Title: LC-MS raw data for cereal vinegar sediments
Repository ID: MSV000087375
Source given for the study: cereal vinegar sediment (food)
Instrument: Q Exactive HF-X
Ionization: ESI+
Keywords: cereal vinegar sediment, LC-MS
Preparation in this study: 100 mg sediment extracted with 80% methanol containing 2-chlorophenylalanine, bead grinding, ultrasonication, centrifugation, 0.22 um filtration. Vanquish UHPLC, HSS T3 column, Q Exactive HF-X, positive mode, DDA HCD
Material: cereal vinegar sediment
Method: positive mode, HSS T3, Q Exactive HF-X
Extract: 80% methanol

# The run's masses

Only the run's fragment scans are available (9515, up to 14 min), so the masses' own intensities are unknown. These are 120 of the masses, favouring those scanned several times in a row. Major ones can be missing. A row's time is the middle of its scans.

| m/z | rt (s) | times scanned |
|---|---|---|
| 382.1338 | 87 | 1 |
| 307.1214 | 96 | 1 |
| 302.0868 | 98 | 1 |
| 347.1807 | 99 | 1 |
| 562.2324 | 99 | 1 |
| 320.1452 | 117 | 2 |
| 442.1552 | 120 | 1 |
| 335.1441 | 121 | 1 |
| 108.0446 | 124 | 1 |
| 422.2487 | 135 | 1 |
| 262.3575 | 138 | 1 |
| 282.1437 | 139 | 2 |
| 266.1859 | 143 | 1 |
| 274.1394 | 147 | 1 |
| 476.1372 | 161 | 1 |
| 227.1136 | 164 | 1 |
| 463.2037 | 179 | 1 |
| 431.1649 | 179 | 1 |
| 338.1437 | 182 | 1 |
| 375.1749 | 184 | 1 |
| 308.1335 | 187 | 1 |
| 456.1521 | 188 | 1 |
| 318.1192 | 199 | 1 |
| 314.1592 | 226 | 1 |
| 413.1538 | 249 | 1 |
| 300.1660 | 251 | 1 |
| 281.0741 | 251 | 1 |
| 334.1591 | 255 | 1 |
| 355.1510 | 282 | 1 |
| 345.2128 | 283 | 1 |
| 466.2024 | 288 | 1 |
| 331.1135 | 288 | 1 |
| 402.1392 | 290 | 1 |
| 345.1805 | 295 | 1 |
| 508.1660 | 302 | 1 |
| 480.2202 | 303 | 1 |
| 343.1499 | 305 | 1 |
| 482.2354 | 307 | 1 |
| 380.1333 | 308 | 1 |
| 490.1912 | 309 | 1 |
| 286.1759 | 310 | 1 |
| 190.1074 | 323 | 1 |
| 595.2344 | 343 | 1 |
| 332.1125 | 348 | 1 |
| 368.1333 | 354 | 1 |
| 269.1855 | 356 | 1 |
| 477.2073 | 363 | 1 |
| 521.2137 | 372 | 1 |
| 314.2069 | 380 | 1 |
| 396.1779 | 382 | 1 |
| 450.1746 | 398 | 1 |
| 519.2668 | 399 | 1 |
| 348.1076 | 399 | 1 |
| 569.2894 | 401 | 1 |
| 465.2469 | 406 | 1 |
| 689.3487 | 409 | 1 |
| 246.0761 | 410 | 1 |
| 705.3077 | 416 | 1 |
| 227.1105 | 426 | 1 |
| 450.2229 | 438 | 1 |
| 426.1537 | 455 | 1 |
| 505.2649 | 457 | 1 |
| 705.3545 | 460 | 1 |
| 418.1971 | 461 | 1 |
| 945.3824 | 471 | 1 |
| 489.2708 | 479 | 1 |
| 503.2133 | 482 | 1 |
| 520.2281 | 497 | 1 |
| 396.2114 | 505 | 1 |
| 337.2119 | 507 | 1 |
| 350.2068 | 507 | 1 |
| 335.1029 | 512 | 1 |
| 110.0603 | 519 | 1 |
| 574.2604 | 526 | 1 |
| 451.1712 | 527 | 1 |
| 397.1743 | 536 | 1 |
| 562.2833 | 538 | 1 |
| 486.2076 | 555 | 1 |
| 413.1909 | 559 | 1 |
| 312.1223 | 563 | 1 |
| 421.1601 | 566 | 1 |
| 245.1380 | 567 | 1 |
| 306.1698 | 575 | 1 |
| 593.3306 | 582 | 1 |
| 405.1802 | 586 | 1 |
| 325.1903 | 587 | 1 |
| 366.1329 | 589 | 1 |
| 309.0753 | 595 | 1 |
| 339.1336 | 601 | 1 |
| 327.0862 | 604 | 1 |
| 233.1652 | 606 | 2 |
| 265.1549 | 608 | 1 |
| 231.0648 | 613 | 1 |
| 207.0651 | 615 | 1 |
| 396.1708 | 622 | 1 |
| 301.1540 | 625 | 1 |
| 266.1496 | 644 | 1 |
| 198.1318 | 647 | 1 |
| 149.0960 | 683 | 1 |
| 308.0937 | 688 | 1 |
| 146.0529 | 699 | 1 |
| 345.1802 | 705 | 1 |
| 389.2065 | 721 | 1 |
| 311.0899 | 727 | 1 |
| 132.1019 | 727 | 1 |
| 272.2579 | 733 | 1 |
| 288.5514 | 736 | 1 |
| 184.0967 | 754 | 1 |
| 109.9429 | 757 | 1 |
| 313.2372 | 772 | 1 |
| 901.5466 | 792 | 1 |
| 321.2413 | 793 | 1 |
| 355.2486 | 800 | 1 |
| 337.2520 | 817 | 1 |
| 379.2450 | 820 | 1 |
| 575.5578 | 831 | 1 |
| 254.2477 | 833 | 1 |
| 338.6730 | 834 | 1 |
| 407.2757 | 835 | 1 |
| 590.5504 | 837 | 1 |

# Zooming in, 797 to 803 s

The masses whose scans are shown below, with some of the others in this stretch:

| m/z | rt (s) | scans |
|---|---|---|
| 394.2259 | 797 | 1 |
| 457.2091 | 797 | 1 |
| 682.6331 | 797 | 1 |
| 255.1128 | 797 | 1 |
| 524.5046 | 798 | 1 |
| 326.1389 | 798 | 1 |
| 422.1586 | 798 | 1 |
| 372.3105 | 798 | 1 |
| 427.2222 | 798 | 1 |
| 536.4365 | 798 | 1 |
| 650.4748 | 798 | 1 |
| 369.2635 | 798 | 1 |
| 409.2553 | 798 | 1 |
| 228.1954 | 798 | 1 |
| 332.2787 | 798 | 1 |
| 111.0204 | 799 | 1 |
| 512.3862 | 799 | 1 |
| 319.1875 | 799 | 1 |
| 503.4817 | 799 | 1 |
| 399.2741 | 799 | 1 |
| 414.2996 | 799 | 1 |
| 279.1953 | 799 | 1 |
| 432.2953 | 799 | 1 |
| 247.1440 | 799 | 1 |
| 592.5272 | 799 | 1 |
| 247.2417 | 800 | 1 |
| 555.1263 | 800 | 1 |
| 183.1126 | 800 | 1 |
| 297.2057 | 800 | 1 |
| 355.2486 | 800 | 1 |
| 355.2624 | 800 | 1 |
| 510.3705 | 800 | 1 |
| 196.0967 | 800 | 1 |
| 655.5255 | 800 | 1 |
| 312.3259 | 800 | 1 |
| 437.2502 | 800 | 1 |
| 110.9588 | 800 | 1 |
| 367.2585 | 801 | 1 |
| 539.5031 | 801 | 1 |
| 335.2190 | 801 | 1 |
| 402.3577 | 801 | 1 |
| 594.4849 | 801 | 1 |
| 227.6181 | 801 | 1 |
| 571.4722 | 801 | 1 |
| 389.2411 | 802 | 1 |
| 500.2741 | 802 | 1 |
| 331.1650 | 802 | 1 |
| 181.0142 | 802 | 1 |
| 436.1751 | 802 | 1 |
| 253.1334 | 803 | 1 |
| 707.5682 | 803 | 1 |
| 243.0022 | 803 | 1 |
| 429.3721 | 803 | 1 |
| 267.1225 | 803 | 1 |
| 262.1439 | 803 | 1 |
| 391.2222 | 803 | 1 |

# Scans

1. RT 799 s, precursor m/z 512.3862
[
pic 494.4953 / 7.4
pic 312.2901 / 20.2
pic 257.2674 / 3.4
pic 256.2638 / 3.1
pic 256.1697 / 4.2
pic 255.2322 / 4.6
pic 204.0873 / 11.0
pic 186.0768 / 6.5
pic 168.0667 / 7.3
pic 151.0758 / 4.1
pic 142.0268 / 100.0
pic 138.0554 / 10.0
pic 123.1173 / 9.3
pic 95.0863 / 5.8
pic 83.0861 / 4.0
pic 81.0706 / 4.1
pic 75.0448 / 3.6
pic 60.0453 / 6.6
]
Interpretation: Best ion formula, uncertain: C29H55NO4P+.
Peaks: 60.0453 C2H6NO+ | 81.0706 C6H9+ | 83.0861 C6H11+ | 95.0863 C7H11+ | 123.1173 C9H15+ | 142.0268 C2H9NO4P+

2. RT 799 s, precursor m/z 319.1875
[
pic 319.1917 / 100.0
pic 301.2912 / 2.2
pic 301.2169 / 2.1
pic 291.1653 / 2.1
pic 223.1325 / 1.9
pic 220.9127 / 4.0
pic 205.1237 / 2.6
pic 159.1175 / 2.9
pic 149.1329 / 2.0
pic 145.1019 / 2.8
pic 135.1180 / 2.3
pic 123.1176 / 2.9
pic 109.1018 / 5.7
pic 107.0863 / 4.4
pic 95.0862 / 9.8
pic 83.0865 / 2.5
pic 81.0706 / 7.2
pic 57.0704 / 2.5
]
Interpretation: By mass alone: 149.1329 C11H17+, 135.1180 C10H15+, 123.1176 C9H15+, 109.1018 C8H13+, 107.0863 C8H11+, 95.0862 C7H11+, 83.0865 C6H11+, 81.0706 C6H9+, 57.0704 C4H9+.

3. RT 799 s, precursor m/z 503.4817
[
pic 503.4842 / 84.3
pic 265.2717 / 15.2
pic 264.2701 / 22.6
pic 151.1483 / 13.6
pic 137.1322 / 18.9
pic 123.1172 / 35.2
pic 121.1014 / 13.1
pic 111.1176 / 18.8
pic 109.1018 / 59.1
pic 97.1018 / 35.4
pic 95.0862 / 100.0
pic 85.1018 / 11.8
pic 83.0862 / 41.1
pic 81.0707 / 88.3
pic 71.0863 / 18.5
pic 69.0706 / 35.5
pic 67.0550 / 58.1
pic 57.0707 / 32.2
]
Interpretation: Best ion formula, uncertain: C34H63O2+.
Peaks: 57.0707 C4H9+ | 67.0550 C5H7+ | 69.0706 C5H9+ | 71.0863 C5H11+ | 81.0707 C6H9+ | 83.0862 C6H11+ | 85.1018 C6H13+ | 95.0862 C7H11+ | 97.1018 C7H13+ | 109.1018 C8H13+ | 111.1176 C8H15+ | 121.1014 C9H13+ | 123.1172 C9H15+ | 137.1322 C10H17+ | 151.1483 C11H19+ | 503.4842 C34H63O2+ (precursor)

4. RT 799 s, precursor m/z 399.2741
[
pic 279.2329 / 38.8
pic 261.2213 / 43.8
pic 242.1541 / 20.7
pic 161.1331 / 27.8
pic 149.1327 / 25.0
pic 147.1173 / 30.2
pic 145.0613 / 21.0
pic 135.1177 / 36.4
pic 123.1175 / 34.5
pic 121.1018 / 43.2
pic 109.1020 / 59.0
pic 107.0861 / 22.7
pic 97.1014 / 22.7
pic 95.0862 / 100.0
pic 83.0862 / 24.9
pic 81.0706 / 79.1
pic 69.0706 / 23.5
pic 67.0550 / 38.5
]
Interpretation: C22H39O6+; most likely C22H38O6 as [M+H]+. No structure assigned.
Peaks: 67.0550 C5H7+ | 69.0706 C5H9+ | 81.0706 C6H9+ | 83.0862 C6H11+ | 95.0862 C7H11+ | 97.1014 C7H13+ | 107.0861 C8H11+ | 109.1020 C8H13+ | 121.1018 C9H13+ | 123.1175 C9H15+ | 135.1177 C10H15+ | 147.1173 C11H15+ | 149.1327 C11H17+ | 161.1331 C12H17+ | 279.2329 C18H31O2+

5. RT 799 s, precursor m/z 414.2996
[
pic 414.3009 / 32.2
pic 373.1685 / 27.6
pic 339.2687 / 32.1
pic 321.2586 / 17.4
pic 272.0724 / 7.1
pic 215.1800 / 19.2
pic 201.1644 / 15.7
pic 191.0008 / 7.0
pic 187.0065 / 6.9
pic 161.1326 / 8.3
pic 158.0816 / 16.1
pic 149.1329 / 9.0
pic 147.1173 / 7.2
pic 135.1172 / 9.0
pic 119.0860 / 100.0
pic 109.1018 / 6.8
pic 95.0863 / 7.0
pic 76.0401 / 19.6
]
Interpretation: Ion formula C26H40NO3+; adduct and structure open. Likely class: Steroids and steroid derivatives.
Peaks: 76.0401 C2H6NO2+ | 95.0863 C7H11+ | 109.1018 C8H13+ | 119.0860 C9H11+ | 135.1172 C10H15+ | 147.1173 C11H15+ | 149.1329 C11H17+ | 158.0816 C7H12NO3+ | 161.1326 C12H17+ | 201.1644 C15H21+ | 215.1800 C16H23+ | 321.2586 C24H33+ (C2H7NO3 lost) | 339.2687 C24H35O+ (C2H5NO2 lost) | 414.3009 C26H40NO3+ (precursor)

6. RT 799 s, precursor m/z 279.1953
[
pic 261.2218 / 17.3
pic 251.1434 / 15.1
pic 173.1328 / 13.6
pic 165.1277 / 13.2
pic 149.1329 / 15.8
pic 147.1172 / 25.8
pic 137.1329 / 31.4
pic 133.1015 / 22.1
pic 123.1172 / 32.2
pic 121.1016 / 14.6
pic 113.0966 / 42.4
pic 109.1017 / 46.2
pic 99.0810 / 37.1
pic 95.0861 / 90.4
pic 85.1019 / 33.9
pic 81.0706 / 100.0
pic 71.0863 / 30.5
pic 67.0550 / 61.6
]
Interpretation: Ion formula C17H27O3+; adduct and structure open.
Peaks: 67.0550 C5H7+ | 71.0863 C5H11+ | 81.0706 C6H9+ | 85.1019 C6H13+ | 95.0861 C7H11+ | 99.0810 C6H11O+ | 109.1017 C8H13+ | 113.0966 C7H13O+ | 121.1016 C9H13+ | 123.1172 C9H15+ | 133.1015 C10H13+ | 137.1329 C10H17+ | 147.1172 C11H15+ | 149.1329 C11H17+ | 165.1277 C11H17O+ | 173.1328 C13H17+

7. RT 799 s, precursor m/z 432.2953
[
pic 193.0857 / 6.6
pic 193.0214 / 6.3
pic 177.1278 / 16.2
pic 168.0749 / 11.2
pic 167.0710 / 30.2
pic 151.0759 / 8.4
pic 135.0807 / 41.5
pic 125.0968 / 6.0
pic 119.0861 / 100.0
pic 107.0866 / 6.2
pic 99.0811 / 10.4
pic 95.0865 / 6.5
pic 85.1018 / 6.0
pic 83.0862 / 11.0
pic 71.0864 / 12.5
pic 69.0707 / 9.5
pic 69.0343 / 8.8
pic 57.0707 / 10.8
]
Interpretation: C22H42NO7+; most likely C22H38O7 as [M+NH4]+. No structure assigned. Another ion of the same compound would help confirm this.
Peaks: 57.0707 C4H9+ | 69.0343 C4H5O+ | 69.0707 C5H9+ | 71.0864 C5H11+ | 83.0862 C6H11+ | 85.1018 C6H13+ | 95.0865 C7H11+ | 99.0811 C6H11O+ | 107.0866 C8H11+ | 119.0861 C9H11+ | 125.0968 C8H13O+ | 135.0807 C9H11O+ | 151.0759 C9H11O2+ | 167.0710 C9H11O3+ | 177.1278 C12H17O+

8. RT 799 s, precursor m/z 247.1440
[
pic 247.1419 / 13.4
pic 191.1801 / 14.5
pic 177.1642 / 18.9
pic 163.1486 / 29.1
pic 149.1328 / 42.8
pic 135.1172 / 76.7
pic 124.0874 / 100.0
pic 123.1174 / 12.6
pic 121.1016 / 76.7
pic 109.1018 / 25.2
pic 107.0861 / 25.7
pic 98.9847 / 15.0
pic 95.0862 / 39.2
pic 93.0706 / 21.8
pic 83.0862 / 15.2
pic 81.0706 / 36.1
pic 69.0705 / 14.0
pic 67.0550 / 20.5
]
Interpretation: Best ion formula, uncertain: C14H19N2O2+. This spectrum alone may not be enough to confirm it.
Peaks: 67.0550 C5H7+ | 69.0705 C5H9+ | 81.0706 C6H9+ | 83.0862 C6H11+ | 93.0706 C7H9+ | 95.0862 C7H11+ | 107.0861 C8H11+ | 109.1018 C8H13+ | 121.1016 C9H13+ | 123.1174 C9H15+ | 135.1172 C10H15+ | 149.1328 C11H17+ (C3H2N2O2 lost) | 163.1486 C12H19+ (C2N2O2 lost)

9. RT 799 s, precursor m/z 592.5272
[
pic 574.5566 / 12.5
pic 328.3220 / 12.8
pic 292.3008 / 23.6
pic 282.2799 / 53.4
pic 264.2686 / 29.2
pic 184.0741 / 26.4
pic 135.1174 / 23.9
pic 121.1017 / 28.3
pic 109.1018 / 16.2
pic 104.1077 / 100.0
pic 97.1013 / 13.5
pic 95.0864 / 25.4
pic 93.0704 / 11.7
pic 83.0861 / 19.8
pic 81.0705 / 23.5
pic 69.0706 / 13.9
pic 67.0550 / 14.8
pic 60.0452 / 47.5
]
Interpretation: Ranked ion formulas (unconfirmed): C37H70NO4+, score 0.38. By mass alone: 135.1174 C10H15+, 121.1017 C9H13+, 109.1018 C8H13+, 104.1077 C5H14NO+, 97.1013 C7H13+, 95.0864 C7H11+, 93.0704 C7H9+, 83.0861 C6H11+, 81.0705 C6H9+, 69.0706 C5H9+, 67.0550 C5H7+, 60.0452 C2H6NO+. Commonly read as 104.1077 (choline), though other structures fit.

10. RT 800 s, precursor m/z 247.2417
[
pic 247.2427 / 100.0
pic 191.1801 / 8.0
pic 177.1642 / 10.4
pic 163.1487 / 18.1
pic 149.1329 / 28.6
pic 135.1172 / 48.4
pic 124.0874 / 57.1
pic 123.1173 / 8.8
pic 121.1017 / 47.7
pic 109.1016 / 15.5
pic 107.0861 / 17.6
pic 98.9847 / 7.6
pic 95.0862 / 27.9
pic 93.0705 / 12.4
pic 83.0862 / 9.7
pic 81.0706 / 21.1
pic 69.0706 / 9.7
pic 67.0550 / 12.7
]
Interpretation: Mass differences fit C4H8 to 191.1801. By mass alone: 163.1487 C12H19+, 149.1329 C11H17+, 135.1172 C10H15+, 123.1173 C9H15+, 121.1017 C9H13+, 109.1016 C8H13+, 107.0861 C8H11+, 95.0862 C7H11+, 93.0705 C7H9+, 83.0862 C6H11+, 81.0706 C6H9+, 69.0706 C5H9+, 67.0550 C5H7+.

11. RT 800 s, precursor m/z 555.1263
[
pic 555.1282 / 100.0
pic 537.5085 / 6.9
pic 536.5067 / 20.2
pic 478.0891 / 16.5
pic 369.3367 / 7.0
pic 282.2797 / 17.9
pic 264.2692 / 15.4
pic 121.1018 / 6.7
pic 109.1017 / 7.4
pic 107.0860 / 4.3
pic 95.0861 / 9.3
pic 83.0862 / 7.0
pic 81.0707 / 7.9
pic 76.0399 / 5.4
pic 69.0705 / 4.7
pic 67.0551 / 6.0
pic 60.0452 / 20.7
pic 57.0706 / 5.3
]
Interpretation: By mass alone: 121.1018 C9H13+, 109.1017 C8H13+, 107.0860 C8H11+, 95.0861 C7H11+, 83.0862 C6H11+, 81.0707 C6H9+, 76.0399 C2H6NO2+, 69.0705 C5H9+, 67.0551 C5H7+, 60.0452 C2H6NO+, 57.0706 C4H9+.

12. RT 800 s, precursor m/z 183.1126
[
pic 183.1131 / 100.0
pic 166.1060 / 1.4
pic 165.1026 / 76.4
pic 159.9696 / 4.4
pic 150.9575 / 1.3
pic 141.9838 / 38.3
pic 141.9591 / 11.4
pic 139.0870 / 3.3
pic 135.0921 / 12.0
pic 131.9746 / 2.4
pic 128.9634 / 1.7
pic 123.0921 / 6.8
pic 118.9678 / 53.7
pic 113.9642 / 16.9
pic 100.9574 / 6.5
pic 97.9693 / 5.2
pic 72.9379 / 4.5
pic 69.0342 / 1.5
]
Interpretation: Best ion formula, uncertain: C9H15N2O2+.

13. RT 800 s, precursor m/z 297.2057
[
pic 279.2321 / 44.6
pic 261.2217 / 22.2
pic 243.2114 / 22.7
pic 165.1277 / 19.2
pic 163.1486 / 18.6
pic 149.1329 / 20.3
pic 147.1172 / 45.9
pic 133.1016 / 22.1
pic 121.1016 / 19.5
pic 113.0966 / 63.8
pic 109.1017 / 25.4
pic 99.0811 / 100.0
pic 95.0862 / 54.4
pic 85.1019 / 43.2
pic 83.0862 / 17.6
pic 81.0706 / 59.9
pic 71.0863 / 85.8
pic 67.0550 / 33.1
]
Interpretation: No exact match. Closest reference: FA 18:3;O ([M+H]+ 295.2268), shifted by +1.9793 (+O -CH2). So [M+H]+ of C17H28O4. The scaffold is a hypothesis.
Peaks: 67.0550 C5H7+ | 71.0863 C5H11+ | 81.0706 C6H9+ | 83.0862 C6H11+ | 85.1019 C6H13+ | 95.0862 C7H11+ | 99.0811 C6H11O+ | 109.1017 C8H13+ | 113.0966 C7H13O+ | 121.1016 C9H13+ | 133.1016 C10H13+ | 147.1172 C11H15+ | 149.1329 C11H17+ | 165.1277 C11H17O+

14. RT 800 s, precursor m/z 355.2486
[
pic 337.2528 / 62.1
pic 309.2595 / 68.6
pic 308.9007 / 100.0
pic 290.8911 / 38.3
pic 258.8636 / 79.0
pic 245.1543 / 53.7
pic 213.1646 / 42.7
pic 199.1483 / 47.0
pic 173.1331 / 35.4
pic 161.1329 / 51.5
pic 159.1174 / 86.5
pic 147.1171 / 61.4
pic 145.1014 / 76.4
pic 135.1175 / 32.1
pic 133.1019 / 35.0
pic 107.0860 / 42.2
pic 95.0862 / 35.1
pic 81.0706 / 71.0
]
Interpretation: By mass alone: 161.1329 C12H17+, 147.1171 C11H15+, 145.1014 C11H13+, 135.1175 C10H15+, 133.1019 C10H13+, 107.0860 C8H11+, 95.0862 C7H11+, 81.0706 C6H9+.

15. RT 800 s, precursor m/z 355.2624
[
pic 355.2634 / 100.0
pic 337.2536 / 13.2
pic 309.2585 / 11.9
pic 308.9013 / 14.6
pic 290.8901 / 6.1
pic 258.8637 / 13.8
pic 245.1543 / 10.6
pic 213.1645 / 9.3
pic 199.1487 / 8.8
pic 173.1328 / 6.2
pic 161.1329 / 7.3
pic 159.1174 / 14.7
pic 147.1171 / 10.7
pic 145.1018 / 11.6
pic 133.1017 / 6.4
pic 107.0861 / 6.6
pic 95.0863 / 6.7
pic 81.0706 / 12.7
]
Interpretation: C24H35O2+; most likely C24H38O4 as [M+H-2H2O]+. No structure assigned.
Peaks: 81.0706 C6H9+ | 95.0863 C7H11+ | 107.0861 C8H11+ | 133.1017 C10H13+ | 145.1018 C11H13+ | 147.1171 C11H15+ | 159.1174 C12H15+ | 161.1329 C12H17+ | 173.1328 C13H17+ | 199.1487 C15H19+ | 213.1645 C16H21+ | 245.1543 C16H21O2+ | 309.2585 C23H33+ (CH2O2 lost) | 337.2536 C24H33O+ (H2O lost) | 355.2634 C24H35O2+ (precursor)

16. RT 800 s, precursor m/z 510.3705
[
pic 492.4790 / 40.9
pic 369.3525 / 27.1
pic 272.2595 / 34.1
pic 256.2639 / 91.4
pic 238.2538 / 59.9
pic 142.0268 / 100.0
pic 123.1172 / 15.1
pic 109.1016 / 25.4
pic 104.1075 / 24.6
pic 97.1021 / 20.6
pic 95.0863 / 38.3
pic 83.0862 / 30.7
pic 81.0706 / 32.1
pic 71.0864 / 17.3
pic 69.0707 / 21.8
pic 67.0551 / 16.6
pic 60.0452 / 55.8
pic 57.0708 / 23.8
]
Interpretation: Ion formula C29H53NO4P+; adduct and structure open.
Peaks: 57.0708 C4H9+ | 60.0452 C2H6NO+ | 67.0551 C5H7+ | 69.0707 C5H9+ | 71.0864 C5H11+ | 81.0706 C6H9+ | 83.0862 C6H11+ | 95.0863 C7H11+ | 97.1021 C7H13+ | 104.1075 C5H14NO+ | 109.1016 C8H13+ | 123.1172 C9H15+ | 142.0268 C2H9NO4P+ | 238.2538 C16H32N+ | 256.2639 C16H34NO+ | 369.3525 C27H45+

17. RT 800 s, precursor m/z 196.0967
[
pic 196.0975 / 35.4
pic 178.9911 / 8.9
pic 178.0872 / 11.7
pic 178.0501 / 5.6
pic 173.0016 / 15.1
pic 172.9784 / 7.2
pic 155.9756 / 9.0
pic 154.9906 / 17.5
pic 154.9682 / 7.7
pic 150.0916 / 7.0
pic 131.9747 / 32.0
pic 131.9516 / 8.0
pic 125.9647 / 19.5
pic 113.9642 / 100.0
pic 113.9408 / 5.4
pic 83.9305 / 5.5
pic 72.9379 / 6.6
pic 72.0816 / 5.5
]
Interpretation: Best ion formula, uncertain: C10H14NO3+. This spectrum alone may not be enough to confirm it. Some main peaks are unassigned, so the spectrum may be mixed.

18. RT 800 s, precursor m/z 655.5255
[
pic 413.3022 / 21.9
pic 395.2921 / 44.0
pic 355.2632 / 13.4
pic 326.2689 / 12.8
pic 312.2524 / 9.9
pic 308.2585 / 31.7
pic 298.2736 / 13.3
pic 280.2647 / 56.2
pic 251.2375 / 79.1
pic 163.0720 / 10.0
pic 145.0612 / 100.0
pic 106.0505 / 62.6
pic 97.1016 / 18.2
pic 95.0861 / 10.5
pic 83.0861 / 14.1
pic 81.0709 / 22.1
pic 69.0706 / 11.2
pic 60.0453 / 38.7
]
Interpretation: C37H71N2O7+; most likely C37H70N2O7 as [M+H]+. No structure assigned.
Peaks: 60.0453 C2H6NO+ | 69.0706 C5H9+ | 81.0709 C6H9+ | 83.0861 C6H11+ | 95.0861 C7H11+ | 97.1016 C7H13+ | 106.0505 C3H8NO3+ | 145.0612 C5H9N2O3+ | 163.0720 C5H11N2O4+ | 251.2375 C17H31O+ | 280.2647 C18H34NO+ | 395.2921 C22H39N2O4+ | 413.3022 C22H41N2O5+

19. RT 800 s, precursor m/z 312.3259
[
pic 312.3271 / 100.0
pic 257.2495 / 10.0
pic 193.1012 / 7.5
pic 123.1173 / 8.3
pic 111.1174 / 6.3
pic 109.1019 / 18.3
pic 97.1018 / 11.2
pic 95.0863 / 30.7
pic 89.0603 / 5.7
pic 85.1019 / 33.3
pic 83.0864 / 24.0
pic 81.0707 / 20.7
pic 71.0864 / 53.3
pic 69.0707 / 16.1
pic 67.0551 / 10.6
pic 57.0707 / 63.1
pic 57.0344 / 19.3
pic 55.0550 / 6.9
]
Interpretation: Ion formula C20H42NO+; adduct and structure open.
Peaks: 55.0550 C4H7+ | 57.0344 C3H5O+ | 57.0707 C4H9+ | 67.0551 C5H7+ | 69.0707 C5H9+ | 71.0864 C5H11+ | 81.0707 C6H9+ | 83.0864 C6H11+ | 85.1019 C6H13+ | 95.0863 C7H11+ | 97.1018 C7H13+ | 109.1019 C8H13+ | 111.1174 C8H15+ | 123.1173 C9H15+ | 312.3271 C20H42NO+ (precursor)

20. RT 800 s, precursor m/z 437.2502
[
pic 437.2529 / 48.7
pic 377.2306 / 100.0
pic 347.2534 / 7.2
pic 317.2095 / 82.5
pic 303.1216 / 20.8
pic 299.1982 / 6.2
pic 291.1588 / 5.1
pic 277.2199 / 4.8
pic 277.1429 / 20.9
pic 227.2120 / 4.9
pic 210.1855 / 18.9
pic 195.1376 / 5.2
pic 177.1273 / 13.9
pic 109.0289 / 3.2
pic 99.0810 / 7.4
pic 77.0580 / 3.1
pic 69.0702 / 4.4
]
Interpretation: Appears at about the same time as scan 7, and the two masses fit one molecule, C22H38O7, as [M+NH4]+ there and [M+Na]+ here. That would make the ion C22H38NaO7+.
Peaks: 69.0702 C5H9+ | 99.0810 C6H11O+ | 177.1273 C12H17O+ | 277.1429 C14H22NaO4+ | 291.1588 C15H24NaO4+ | 317.2095 C18H30NaO3+ | 377.2306 C20H34NaO5+ (C2H4O2 lost) | 437.2529 C22H38NaO7+ (precursor)

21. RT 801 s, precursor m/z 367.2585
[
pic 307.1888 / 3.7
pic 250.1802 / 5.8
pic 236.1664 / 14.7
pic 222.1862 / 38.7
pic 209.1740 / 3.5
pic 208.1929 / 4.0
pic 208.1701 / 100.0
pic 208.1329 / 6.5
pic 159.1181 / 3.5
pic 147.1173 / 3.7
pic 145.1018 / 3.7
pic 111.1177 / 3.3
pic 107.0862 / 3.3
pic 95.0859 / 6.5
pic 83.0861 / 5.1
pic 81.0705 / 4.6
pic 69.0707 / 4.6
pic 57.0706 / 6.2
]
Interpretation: Ranked ion formulas (unconfirmed): C20H35N2O4+, score 0.62. The first would be C20H34N2O4 as [M+H]+. If C20H35N2O4+: peaks explained: 236.1664 C14H22NO2+, 222.1862 C14H24NO+, 208.1701 C13H22NO+, 95.0859 C7H11+, 83.0861 C6H11+, 81.0705 C6H9+, 69.0707 C5H9+, 57.0706 C4H9+.

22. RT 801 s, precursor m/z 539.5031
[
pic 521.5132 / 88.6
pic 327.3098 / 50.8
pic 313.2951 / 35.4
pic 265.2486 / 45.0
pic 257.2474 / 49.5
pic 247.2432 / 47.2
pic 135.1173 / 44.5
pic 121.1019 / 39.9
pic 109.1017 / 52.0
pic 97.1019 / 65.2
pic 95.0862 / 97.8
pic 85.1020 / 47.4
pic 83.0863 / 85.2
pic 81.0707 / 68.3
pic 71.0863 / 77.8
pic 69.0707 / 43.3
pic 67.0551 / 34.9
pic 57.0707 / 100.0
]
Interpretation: Ion formula C34H67O4+; adduct and structure open.
Peaks: 57.0707 C4H9+ | 67.0551 C5H7+ | 69.0707 C5H9+ | 71.0863 C5H11+ | 81.0707 C6H9+ | 83.0863 C6H11+ | 85.1020 C6H13+ | 95.0862 C7H11+ | 97.1019 C7H13+ | 109.1017 C8H13+ | 121.1019 C9H13+ | 135.1173 C10H15+ | 247.2432 C18H31+

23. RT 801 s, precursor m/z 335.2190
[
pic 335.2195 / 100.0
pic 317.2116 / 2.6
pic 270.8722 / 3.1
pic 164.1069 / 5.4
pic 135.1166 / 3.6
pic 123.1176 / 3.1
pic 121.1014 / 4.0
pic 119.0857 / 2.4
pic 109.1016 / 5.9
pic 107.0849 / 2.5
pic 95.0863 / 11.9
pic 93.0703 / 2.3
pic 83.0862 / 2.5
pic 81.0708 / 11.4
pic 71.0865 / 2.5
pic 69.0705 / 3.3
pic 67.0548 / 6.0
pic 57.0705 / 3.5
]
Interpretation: C18H32NaO4+; most likely C18H32O4 as [M+Na]+. No structure assigned.
Peaks: 57.0705 C4H9+ | 67.0548 C5H7+ | 69.0705 C5H9+ | 71.0865 C5H11+ | 81.0708 C6H9+ | 83.0862 C6H11+ | 93.0703 C7H9+ | 95.0863 C7H11+ | 109.1016 C8H13+ | 119.0857 C9H11+ | 121.1014 C9H13+ | 123.1176 C9H15+ | 135.1166 C10H15+ | 335.2195 C18H32NaO4+ (precursor)

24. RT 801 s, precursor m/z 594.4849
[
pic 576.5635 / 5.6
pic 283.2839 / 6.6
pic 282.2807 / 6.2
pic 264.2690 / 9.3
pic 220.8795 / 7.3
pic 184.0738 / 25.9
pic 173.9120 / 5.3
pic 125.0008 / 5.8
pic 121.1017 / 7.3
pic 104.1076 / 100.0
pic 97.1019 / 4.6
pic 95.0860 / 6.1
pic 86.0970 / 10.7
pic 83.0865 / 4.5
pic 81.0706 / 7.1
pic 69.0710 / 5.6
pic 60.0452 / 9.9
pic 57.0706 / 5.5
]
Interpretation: Tentatively the lipid LPC O-24:0 (C32H68NO6P, [M+H]+).
Peaks: 57.0706 C4H9+ | 60.0452 C2H6NO+ | 69.0710 C5H9+ | 81.0706 C6H9+ | 83.0865 C6H11+ | 86.0970 C5H12N+ | 95.0860 C7H11+ | 97.1019 C7H13+ | 104.1076 C5H14NO+ | 121.1017 C9H13+ | 125.0008 C2H6O4P+ | 184.0738 C5H15NO4P+ | 264.2690 C18H34N+ | 282.2807 C18H36NO+

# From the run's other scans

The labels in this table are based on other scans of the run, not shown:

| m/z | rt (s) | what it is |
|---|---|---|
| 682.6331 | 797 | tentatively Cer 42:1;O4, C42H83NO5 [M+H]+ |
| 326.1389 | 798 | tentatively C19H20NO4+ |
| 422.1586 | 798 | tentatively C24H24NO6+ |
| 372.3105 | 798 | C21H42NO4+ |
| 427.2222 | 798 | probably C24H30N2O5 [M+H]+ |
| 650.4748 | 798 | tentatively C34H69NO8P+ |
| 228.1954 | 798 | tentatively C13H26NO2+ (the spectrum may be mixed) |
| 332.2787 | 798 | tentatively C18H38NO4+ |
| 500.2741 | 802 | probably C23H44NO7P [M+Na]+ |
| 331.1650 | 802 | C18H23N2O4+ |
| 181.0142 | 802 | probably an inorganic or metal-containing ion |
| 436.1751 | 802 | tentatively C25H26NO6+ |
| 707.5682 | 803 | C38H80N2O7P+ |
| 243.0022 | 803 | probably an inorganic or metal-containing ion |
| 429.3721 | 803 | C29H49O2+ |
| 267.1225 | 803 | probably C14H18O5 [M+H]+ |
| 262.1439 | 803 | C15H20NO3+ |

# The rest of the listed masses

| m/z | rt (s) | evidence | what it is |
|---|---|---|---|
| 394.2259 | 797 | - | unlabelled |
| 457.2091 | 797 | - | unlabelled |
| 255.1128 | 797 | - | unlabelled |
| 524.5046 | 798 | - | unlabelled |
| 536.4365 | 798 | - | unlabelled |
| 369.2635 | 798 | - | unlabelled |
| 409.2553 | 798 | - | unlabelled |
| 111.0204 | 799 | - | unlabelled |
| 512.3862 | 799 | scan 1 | tentatively C29H55NO4P+ |
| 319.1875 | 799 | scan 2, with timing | probably [M+Na]+ of the molecule that gives 297.2057 (C17H28O4) |
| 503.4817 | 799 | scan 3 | tentatively C34H63O2+ |
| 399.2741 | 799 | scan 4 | probably C22H38O6 [M+H]+ |
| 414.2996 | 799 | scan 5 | C26H40NO3+ |
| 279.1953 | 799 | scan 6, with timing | probably [M+H-H2O]+ of the molecule that gives 297.2057 (C17H28O4) |
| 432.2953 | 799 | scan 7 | probably C22H38O7 [M+NH4]+ |
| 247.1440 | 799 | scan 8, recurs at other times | tentatively C14H19N2O2+ (perhaps background, or a peak's tail) |
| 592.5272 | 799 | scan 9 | unlabelled |
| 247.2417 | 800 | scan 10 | unlabelled |
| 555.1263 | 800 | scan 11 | unlabelled |
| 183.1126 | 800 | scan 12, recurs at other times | tentatively C9H15N2O2+ (perhaps background, or a peak's tail) |
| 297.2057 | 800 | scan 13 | probably C17H28O4 [M+H]+ |
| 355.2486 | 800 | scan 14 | unlabelled |
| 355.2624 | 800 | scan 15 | probably C24H38O4 [M+H-2H2O]+ |
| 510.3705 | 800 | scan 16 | C29H53NO4P+ |
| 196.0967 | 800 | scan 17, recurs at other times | tentatively C10H14NO3+ (the spectrum may be mixed) (perhaps background, or a peak's tail) |
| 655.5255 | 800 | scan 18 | probably C37H70N2O7 [M+H]+ |
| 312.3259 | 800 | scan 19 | C20H42NO+ |
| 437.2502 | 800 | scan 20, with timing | probably [M+Na]+ of the molecule that gives 432.2953 (C22H38O7) |
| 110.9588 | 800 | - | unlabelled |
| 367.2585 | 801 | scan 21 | unlabelled |
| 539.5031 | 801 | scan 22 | C34H67O4+ |
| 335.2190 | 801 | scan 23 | probably C18H32O4 [M+Na]+ |
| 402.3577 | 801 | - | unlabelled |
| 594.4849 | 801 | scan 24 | tentatively LPC O-24:0, C32H68NO6P [M+H]+ |
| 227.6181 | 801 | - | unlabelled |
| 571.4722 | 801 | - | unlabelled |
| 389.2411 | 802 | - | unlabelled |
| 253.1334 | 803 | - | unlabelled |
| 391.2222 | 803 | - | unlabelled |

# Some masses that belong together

- At 799 s, 2 masses probably come from one molecule, C22H38O7: 432.2953 [M+NH4]+ and 437.2502 [M+Na]+.
- At 800 s, 3 masses probably come from one molecule, C17H28O4: 297.2057 [M+H]+, 319.1875 [M+Na]+ and 279.1953 [M+H-H2O]+.